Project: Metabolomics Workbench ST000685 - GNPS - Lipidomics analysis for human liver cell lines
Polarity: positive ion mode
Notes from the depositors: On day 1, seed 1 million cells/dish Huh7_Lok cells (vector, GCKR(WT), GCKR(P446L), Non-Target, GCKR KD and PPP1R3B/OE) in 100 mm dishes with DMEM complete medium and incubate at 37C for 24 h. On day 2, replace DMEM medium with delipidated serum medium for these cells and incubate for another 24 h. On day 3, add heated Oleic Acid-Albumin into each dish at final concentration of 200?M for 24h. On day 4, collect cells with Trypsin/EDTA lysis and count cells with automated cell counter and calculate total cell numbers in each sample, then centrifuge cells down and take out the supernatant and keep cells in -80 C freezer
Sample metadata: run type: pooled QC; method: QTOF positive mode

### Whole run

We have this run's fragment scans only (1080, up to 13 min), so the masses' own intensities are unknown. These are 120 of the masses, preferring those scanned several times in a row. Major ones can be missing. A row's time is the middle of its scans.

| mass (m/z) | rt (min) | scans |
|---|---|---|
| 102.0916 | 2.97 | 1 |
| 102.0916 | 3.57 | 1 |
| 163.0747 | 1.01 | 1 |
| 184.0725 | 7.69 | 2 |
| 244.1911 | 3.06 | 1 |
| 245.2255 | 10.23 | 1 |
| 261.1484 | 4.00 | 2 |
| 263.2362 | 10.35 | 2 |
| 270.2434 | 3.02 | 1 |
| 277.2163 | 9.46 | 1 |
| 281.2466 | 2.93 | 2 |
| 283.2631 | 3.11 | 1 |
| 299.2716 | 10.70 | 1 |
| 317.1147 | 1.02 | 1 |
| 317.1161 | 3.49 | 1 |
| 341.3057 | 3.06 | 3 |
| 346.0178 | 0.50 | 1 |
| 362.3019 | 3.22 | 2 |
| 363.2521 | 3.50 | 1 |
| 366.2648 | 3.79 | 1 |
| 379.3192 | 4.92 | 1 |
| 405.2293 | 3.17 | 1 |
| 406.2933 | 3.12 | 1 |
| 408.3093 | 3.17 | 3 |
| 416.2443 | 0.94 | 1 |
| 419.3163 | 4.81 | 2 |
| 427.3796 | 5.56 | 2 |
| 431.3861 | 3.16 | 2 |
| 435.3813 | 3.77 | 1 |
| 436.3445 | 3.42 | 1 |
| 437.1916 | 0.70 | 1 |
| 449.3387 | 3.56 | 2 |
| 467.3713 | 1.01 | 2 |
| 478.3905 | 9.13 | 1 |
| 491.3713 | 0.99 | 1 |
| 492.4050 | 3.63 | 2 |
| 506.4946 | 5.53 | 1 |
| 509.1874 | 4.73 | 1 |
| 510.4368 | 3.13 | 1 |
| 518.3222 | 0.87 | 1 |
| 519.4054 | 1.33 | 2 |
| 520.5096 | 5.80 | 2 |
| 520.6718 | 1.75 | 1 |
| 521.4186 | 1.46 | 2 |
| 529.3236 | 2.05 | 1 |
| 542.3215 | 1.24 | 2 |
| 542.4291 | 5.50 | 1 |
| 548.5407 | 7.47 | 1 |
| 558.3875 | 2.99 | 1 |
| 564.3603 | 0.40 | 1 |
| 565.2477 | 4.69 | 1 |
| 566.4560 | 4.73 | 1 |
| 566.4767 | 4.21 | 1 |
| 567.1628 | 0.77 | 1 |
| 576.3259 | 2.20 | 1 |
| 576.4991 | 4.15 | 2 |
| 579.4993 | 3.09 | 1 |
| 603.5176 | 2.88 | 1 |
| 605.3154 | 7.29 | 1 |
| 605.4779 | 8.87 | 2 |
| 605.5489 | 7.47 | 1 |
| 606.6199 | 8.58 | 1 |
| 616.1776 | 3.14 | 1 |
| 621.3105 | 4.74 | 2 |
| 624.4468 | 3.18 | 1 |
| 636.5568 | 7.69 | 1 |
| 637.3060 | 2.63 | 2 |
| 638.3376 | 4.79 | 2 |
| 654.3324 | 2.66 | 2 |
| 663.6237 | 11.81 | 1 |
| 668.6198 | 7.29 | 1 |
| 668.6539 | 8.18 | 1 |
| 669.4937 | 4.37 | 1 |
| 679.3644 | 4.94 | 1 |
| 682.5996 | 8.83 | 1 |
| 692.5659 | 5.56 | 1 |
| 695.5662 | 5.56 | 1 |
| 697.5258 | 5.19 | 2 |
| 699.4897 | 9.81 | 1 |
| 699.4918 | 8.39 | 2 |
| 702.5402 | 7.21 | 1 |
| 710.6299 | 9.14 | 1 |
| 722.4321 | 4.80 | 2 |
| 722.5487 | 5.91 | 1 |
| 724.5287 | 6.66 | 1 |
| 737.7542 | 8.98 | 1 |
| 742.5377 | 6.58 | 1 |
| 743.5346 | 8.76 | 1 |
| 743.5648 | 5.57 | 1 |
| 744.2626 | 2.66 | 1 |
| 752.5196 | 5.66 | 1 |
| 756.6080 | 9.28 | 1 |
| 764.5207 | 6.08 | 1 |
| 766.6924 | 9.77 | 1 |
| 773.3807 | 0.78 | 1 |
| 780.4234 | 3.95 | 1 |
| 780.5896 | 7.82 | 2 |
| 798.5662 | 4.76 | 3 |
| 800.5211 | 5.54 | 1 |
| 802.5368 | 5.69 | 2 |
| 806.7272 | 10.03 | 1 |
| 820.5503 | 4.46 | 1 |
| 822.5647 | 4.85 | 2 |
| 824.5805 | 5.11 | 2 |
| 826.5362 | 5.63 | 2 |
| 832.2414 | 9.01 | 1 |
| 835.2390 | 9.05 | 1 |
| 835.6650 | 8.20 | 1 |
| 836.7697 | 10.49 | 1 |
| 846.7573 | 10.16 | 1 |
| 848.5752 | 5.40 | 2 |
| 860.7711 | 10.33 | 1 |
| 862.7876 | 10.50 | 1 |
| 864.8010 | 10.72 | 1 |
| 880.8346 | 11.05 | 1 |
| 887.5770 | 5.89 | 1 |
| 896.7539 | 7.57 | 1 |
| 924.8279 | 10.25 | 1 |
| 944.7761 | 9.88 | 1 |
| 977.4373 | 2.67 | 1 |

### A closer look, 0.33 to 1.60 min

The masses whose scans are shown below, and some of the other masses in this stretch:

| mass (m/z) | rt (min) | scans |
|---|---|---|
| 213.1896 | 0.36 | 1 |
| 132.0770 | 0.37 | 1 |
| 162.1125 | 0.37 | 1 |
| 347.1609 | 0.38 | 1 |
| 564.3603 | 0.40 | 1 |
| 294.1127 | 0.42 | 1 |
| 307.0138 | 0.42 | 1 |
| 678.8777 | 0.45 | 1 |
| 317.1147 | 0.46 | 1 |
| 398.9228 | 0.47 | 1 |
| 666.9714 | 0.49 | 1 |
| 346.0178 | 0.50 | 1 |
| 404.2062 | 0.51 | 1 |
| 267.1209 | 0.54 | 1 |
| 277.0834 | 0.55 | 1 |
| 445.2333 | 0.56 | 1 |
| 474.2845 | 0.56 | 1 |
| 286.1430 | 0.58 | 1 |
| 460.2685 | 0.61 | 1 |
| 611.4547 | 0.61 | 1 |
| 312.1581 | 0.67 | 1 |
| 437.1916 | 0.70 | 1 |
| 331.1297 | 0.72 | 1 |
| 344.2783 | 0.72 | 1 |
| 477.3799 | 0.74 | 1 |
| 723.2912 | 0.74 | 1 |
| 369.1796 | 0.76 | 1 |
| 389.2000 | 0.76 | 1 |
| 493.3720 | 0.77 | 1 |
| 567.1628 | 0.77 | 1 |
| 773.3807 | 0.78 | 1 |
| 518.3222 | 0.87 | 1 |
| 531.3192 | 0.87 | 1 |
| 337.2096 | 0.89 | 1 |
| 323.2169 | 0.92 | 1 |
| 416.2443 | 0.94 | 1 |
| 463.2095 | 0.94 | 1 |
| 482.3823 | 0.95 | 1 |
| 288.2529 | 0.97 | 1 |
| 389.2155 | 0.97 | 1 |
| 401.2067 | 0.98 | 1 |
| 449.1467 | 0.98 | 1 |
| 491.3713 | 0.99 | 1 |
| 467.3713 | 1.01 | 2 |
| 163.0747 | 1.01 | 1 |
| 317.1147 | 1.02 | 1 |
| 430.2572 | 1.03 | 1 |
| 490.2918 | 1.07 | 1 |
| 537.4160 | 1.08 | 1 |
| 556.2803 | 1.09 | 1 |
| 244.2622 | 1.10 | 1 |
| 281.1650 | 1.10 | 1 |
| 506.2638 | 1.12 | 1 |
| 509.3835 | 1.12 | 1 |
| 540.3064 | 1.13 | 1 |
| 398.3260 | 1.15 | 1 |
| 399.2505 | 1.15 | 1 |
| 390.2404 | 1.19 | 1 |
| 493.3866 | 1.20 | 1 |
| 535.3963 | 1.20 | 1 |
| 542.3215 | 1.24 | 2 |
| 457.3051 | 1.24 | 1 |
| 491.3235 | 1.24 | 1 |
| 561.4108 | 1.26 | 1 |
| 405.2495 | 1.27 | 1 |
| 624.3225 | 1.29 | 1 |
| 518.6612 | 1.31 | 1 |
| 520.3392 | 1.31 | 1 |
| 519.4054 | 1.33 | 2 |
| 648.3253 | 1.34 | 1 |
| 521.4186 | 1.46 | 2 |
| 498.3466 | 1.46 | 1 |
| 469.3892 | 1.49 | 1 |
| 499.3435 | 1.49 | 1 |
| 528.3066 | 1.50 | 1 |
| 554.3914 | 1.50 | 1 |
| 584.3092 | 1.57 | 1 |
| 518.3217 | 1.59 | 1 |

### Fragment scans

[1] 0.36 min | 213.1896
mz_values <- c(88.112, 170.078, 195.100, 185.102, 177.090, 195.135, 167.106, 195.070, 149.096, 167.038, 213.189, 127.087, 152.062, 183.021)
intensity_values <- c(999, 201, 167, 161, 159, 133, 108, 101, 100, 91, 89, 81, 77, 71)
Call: Not annotated.

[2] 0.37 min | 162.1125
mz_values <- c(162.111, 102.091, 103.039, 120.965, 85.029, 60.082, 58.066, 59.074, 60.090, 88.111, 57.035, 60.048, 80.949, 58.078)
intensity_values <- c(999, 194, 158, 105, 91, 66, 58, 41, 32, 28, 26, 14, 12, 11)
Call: Ion formula C7H16NO3+; adduct and structure open.
Fragment ions:
- 162.111: C7H16NO3+ precursor
- 103.039: C4H7O3+ (C3H9N lost)
- 102.091: C5H12NO+ (C2H4O2 lost)
- 88.111: C5H14N+ (C2H2O3 lost)
- 85.029: C4H5O2+
- 60.082: C3H10N+ (C4H6O3 lost)

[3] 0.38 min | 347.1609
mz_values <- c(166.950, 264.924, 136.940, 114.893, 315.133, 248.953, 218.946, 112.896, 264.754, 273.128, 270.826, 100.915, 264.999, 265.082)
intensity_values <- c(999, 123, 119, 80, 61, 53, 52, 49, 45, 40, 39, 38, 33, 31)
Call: Best ion formula, uncertain: C18H23N2O5+. The call may need more than this one scan. Some main peaks are unassigned, so the spectrum may be mixed.

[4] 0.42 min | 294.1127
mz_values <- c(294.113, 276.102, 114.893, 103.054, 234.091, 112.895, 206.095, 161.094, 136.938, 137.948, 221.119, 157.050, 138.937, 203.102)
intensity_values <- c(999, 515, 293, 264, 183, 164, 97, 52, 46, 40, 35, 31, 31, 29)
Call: oxaprozin, O=C(O)CCc1nc(-c2ccccc2)c(-c2ccccc2)o1; C18H15NO3, [M+H]+. No standard was run. Likely class: Azoles.
Chance of each structure for C18H15NO3 [M+H]+:
- 0.95 oxaprozin, O=C(O)CCc1nc(-c2ccccc2)c(-c2ccccc2)o1
- 0.05 something else
Fragment ions:
- 294.113: C18H16NO3+ precursor
- 276.102: C18H14NO2+ (H2O lost)
- 234.091: C16H12NO+ (C2H4O2 lost)
- 206.095: C15H12N+ (C3H4O3 lost)
- 103.054: C8H7+ (C10H9NO3 lost)

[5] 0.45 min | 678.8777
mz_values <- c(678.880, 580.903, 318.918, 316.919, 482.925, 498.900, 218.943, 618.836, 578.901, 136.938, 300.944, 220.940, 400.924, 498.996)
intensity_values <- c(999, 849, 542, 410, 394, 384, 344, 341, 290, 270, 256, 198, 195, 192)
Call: Reads as inorganic or metal-containing ion.

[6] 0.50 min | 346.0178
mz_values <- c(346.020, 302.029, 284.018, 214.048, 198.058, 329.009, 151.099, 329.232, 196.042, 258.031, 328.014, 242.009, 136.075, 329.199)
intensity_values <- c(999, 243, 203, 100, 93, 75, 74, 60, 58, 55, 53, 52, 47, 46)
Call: No annotation.

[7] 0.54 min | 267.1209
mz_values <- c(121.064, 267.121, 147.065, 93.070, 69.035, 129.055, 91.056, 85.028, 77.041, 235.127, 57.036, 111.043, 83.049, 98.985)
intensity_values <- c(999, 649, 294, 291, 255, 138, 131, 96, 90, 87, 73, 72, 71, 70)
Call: Ion formula C14H19O5+; adduct and structure open.
Chance of each structure for C14H20O6 [M+H-H2O]+:
- 0.06 Cc1ccc(C2OC(CO)C(O)C(C(O)CO)O2)cc1
- 0.06 Cc1ccc(C2OCC(O)C(C(O)C(O)CO)O2)cc1
- 0.88 something else
Fragment ions:
- 267.121: C14H19O5+ precursor
- 147.065: C6H11O4+ (C8H8O lost)
- 129.055: C6H9O3+ (C8H10O2 lost)
- 121.064: C8H9O+ (C6H10O4 lost)
- 93.070: C7H9+ (C7H10O5 lost)
- 85.028: C4H5O2+ (C10H14O3 lost)
- 83.049: C5H7O+ (C9H12O4 lost)

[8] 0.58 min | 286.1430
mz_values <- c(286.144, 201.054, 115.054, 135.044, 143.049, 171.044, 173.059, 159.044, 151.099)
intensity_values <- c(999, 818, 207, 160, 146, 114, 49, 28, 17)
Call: Level 2: Piperine | C17H19NO3 | [M+H]+ | O=C(C=CC=Cc1ccc2c(c1)OCO2)N1CCCCC1. Belongs to Alkaloids and derivatives.
Fragment ions:
- 286.144: C17H20NO3+ precursor
- 201.054: C12H9O3+ (C5H11N lost)
- 173.059: C11H9O2+ (C6H11NO lost)
- 171.044: C11H7O2+ (C6H13NO lost)
- 159.044: C10H7O2+ (C7H13NO lost)
- 143.049: C10H7O+ (C7H13NO2 lost)
- 135.044: C8H7O2+ (C9H13NO lost)
- 115.054: C9H7+ (C8H13NO3 lost)

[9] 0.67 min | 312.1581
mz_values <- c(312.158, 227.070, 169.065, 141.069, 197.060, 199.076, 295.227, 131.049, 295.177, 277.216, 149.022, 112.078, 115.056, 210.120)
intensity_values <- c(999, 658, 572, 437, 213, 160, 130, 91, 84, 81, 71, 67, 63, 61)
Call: Ion formula C19H22NO3+; adduct and structure open. Likely class: Benzodioxoles.
Fragment ions:
- 312.158: C19H22NO3+ precursor
- 227.070: C14H11O3+ (C5H11N lost)
- 199.076: C13H11O2+ (C6H11NO lost)
- 197.060: C13H9O2+ (C6H13NO lost)
- 169.065: C12H9O+ (C7H13NO2 lost)
- 149.022: C8H5O3+ (C11H17N lost)
- 141.069: C11H9+ (C8H13NO3 lost)
- 131.049: C9H7O+ (C10H15NO2 lost)

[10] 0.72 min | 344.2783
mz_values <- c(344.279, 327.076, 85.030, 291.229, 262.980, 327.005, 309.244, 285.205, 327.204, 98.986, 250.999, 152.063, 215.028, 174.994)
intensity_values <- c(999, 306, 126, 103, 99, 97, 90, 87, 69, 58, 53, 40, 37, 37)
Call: Best ion formula, uncertain: C19H38NO4+.

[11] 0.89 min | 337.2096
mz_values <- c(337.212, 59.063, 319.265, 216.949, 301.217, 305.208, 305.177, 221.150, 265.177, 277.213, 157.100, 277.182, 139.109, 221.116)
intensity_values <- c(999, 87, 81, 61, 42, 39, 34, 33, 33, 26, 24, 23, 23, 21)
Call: Fragments with one fitting formula: 157.100 C12H13+.

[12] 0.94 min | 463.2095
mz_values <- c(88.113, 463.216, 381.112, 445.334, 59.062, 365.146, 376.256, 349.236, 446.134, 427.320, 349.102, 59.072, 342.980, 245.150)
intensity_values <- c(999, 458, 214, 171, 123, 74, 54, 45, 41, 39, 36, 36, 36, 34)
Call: Fragments with one fitting formula: 88.113 C5H14N+.

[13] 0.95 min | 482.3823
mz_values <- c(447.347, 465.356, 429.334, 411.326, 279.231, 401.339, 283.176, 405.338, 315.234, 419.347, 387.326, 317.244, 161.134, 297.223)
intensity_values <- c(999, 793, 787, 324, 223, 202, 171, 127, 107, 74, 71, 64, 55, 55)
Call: C28H52NO5+; most likely C28H48O5 as [M+NH4]+. No structure assigned.
Fragment ions:
- 465.356: C28H49O5+ (NH3 lost)
- 447.347: C28H47O4+ (H2O + NH3 lost)
- 429.334: C28H45O3+ (2 H2O + NH3 lost)
- 411.326: C28H43O2+
- 401.339: C27H45O2+
- 387.326: C26H43O2+
- 283.176: C15H25NO4+•
- 279.231: C18H31O2+

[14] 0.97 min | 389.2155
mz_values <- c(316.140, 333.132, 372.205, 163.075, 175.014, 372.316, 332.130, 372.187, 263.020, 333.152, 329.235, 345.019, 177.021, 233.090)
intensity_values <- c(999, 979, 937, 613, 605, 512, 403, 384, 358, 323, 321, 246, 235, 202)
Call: Mass differences fit NH3 to 372.187, C4H8 to 333.152.

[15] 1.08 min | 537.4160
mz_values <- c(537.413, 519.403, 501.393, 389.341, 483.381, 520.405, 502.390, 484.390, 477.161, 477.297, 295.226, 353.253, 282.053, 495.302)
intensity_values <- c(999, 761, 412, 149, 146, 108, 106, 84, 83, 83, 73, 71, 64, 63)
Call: Best ion formula, uncertain: C32H57O6+.
Fragment ions:
- 537.413: C32H57O6+ precursor
- 519.403: C32H55O5+ (H2O lost)
- 501.393: C32H53O4+ (2 H2O lost)
- 484.390: C32H52O3+•
- 483.381: C32H51O3+ (3 H2O lost)
- 389.341: C26H45O2+ (C6H12O4 lost)
- 295.226: C18H31O3+

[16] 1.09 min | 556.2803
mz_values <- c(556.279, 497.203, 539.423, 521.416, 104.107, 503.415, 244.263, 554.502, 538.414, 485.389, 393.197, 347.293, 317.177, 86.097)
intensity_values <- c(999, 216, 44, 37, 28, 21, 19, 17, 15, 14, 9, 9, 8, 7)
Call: Mass differences fit C3H9N to 497.203. Fragments with one fitting formula: 104.107 C5H14NO+.

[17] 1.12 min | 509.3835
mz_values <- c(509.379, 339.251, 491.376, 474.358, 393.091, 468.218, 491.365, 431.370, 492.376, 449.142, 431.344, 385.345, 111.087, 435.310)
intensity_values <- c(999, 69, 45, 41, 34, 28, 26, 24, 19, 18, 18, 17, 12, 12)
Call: Best ion formula, uncertain: C30H53O6+.

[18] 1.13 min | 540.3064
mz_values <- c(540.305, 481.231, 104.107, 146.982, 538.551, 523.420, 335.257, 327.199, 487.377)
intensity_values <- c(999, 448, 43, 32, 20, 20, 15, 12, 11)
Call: C26H48NNaO7P+; most likely C26H48NO7P as [M+Na]+. No structure assigned. Likely class: Glycerophospholipids.
Fragment ions:
- 540.305: C26H48NNaO7P+ precursor
- 481.231: C23H39NaO7P+ (C3H9N lost)
- 146.982: C2H5NaO4P+
- 104.107: C5H14NO+

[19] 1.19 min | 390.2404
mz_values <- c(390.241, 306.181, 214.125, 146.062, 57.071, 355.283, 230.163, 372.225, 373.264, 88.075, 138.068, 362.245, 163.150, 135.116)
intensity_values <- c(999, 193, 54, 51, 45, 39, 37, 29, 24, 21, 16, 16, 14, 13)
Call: Fragments with one fitting formula: 135.116 C10H15+, 88.075 C4H10NO+.

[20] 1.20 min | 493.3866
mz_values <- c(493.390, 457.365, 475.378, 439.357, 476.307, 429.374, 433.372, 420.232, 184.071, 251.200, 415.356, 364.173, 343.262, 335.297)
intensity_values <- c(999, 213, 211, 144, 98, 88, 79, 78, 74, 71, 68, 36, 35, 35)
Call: Mass differences fit 2 H2O to 457.365. Candidate ion formulas, none certain: C30H53O5+ 0.87. Under C30H53O5+: fragments: 475.378 C30H51O4+, 457.365 C30H49O3+, 439.357 C30H47O2+, 429.374 C29H49O2+, 415.356 C28H47O2+, 251.200 C16H27O2+.

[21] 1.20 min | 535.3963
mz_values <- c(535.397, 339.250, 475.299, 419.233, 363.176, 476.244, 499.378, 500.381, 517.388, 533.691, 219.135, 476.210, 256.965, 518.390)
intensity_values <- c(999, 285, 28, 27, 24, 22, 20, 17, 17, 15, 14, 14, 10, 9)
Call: Candidate ion formulas, none certain: C30H56NaO6+ 0.12.

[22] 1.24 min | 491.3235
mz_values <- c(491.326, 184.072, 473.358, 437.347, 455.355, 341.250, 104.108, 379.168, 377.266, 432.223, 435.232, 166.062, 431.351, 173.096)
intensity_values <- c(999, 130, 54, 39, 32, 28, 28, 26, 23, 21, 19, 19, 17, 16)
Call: Best ion formula, uncertain: C24H48N2O6P+. This scan alone may not settle the call.

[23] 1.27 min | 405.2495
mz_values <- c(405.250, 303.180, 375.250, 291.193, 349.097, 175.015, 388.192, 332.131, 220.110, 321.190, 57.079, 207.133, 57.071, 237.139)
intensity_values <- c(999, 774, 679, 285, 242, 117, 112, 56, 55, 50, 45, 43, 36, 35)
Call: C21H33N4O4+; most likely C21H32N4O4 as [M+H]+. No structure assigned. Likely class: Benzene and substituted derivatives.
Chance of each structure for C21H32N4O4 [M+H]+:
- 0.11 CC(C)(C)C(=O)Nc1cc(NC(=O)C(C)(C)C)c(NC(=O)C(C)(C)C)cc1N=O (in silico)
- 0.08 CC(C)(C)C(=O)Nc1cc(NC(=O)C(C)(C)C)c(N=O)c(NC(=O)C(C)(C)C)c1 (in silico)
- 0.81 something else
Fragment ions:
- 405.250: C21H33N4O4+ precursor
- 321.190: C16H25N4O3+ (C5H8O lost)
- 303.180: C16H23N4O2+ (C5H10O2 lost)
- 207.133: C8H19N2O4+ (C13H14N2 lost)
- 57.071: C4H9+

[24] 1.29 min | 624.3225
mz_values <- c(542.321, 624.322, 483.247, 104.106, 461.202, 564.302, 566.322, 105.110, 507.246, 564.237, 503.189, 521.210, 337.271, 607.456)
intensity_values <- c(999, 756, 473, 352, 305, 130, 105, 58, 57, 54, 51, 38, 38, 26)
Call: Mass differences fit C2H4O2 to 564.302. Fragments with one fitting formula: 104.106 C5H14NO+. Commonly read as 104.106 (choline), though other structures fit.

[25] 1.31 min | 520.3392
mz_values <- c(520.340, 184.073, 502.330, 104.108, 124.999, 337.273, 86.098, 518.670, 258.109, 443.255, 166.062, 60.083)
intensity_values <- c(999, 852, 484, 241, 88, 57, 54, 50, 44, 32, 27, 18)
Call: Fragments are those of a lysophosphatidylcholine. Mass fits LPC 18:2, C26H50NO7P, as [M+H]+.
Fragment ions:
- 520.340: C26H51NO7P+ precursor
- 502.330: C26H49NO6P+ (H2O lost)
- 337.273: C21H37O3+ (C5H14NO4P lost)
- 258.109: C8H21NO6P+
- 184.073: C5H15NO4P+
- 124.999: C2H6O4P+
- 104.108: C5H14NO+

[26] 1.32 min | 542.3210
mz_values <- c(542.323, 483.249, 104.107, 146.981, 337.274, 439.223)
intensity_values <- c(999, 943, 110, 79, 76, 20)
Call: Appears at about the same time as scan 25, and together they fit one molecule, C26H50NO7P, as [M+H]+ there and [M+Na]+ here. So this ion is probably C26H50NNaO7P+.
Fragment ions:
- 542.323: C26H50NNaO7P+ precursor
- 483.249: C23H41NaO7P+ (C3H9N lost)
- 337.274: C21H37O3+
- 146.981: C2H5NaO4P+
- 104.107: C5H14NO+

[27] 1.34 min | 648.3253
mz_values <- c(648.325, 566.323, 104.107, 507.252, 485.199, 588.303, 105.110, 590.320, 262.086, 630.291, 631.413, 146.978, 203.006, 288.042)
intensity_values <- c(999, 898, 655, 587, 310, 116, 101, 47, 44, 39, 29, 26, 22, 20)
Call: Mass differences fit C2H4O2 to 588.303. Fragments with one fitting formula: 104.107 C5H14NO+. Commonly read as 104.107 (choline), though other structures fit.

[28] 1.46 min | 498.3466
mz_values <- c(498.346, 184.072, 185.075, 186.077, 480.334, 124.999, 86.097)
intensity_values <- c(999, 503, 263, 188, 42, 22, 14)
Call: Best ion formula, uncertain: C24H51NO7P+. The selected precursor is its M+2 isotope peak.

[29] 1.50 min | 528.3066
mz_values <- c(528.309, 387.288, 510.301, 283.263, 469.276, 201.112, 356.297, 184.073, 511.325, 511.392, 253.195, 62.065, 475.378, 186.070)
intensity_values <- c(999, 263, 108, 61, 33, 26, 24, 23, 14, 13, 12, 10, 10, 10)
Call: Best ion formula, uncertain: C27H47NO7P+. Likely class: Glycerophospholipids.
Fragment ions:
- 528.309: C27H47NO7P+ precursor
- 387.288: C25H39O3+ (C2H8NO4P lost)
- 283.263: C18H35O2+
- 253.195: C19H25+
- 201.112: C10H17O4+
- 184.073: C5H15NO4P+

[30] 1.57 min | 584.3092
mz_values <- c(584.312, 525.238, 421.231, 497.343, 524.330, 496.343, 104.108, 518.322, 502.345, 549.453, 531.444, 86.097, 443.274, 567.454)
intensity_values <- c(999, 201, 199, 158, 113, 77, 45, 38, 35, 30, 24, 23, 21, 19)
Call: Fragments with one fitting formula: 104.108 C5H14NO+, 86.097 C5H12N+. Commonly read as 104.108 (choline), though other structures fit.

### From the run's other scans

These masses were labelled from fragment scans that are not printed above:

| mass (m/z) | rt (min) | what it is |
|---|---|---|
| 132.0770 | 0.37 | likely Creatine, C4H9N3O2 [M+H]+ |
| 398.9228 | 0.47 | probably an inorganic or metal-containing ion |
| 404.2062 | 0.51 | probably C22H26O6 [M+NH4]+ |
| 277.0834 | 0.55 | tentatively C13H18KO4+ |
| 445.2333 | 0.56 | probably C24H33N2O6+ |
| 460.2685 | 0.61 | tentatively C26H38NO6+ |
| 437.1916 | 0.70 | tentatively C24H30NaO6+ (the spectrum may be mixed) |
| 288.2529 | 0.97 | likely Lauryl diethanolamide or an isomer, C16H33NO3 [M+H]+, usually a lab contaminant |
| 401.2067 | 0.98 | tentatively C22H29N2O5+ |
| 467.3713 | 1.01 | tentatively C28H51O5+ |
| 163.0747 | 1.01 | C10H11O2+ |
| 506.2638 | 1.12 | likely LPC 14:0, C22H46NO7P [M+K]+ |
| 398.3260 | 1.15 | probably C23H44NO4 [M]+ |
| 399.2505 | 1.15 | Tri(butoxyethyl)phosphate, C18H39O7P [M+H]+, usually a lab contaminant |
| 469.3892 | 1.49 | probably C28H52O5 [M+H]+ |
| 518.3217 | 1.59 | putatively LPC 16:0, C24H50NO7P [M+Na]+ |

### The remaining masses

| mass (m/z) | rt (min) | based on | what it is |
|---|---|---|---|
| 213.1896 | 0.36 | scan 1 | unassigned |
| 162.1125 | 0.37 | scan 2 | C7H16NO3+ |
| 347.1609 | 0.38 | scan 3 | tentatively C18H23N2O5+ (the spectrum may be mixed) |
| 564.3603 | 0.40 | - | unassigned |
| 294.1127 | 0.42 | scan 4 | oxaprozin, C18H15NO3 [M+H]+ |
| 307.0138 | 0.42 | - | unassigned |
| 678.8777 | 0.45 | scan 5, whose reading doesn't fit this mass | unassigned |
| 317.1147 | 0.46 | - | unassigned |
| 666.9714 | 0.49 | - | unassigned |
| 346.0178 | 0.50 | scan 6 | unassigned |
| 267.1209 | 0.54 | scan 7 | C14H19O5+ |
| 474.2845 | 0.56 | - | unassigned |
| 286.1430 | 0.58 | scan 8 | putatively Piperine, C17H19NO3 [M+H]+ |
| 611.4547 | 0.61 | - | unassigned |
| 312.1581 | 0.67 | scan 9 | C19H22NO3+ |
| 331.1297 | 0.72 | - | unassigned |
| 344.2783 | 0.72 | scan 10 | tentatively C19H38NO4+ |
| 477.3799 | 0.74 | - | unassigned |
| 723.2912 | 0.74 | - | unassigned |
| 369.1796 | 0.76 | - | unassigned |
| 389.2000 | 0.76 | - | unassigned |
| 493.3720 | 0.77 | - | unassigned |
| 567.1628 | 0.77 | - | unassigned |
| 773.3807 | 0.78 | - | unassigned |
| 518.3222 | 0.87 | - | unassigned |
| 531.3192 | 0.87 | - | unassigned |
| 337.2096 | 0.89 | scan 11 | unassigned |
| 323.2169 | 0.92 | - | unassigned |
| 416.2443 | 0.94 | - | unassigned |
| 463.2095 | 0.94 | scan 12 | unassigned |
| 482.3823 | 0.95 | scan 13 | probably C28H48O5 [M+NH4]+ |
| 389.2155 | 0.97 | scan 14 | unassigned |
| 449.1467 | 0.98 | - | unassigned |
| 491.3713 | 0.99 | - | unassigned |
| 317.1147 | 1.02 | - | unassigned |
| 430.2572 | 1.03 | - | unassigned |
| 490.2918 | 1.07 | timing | probably [M+Na]+ of the molecule that gives 506.2638 (likely LPC 14:0) |
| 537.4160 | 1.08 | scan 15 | tentatively C32H57O6+ |
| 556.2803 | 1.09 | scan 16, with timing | probably [M+K]+ of the molecule that gives 540.3064 (C26H48NO7P) |
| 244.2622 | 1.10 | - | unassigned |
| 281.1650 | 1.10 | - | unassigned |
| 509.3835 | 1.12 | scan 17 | tentatively C30H53O6+ |
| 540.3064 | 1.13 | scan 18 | probably C26H48NO7P [M+Na]+ |
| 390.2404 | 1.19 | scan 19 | unassigned |
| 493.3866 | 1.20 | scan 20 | unassigned |
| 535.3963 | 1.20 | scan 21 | unassigned |
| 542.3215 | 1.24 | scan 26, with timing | probably [M+Na]+ of the molecule that gives 520.3392 (LPC 18:2) |
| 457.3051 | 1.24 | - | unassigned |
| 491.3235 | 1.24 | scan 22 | tentatively C24H48N2O6P+ |
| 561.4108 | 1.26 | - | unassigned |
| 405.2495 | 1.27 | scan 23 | probably C21H32N4O4 [M+H]+ |
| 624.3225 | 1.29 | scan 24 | unassigned |
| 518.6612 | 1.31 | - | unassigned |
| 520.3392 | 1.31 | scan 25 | LPC 18:2, C26H50NO7P [M+H]+ |
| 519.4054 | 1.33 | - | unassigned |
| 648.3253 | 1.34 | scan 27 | unassigned |
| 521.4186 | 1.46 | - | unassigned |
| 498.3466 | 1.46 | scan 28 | perhaps an isotope peak of C24H51NO7P+ |
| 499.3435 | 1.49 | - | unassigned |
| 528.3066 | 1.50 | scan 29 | tentatively C27H47NO7P+ |
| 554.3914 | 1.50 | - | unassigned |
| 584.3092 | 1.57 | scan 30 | unassigned |

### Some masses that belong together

- At 1.12 min, 2 masses probably come from one molecule, likely LPC 14:0 (C22H46NO7P): 506.2638 [M+K]+ and 490.2918 [M+Na]+.
- At 1.13 min, 2 masses probably come from one molecule, C26H48NO7P: 540.3064 [M+Na]+ and 556.2803 [M+K]+.
- At 1.31 min, 2 masses probably come from one molecule, LPC 18:2 (C26H50NO7P): 520.3392 [M+H]+ and 542.3215 [M+Na]+.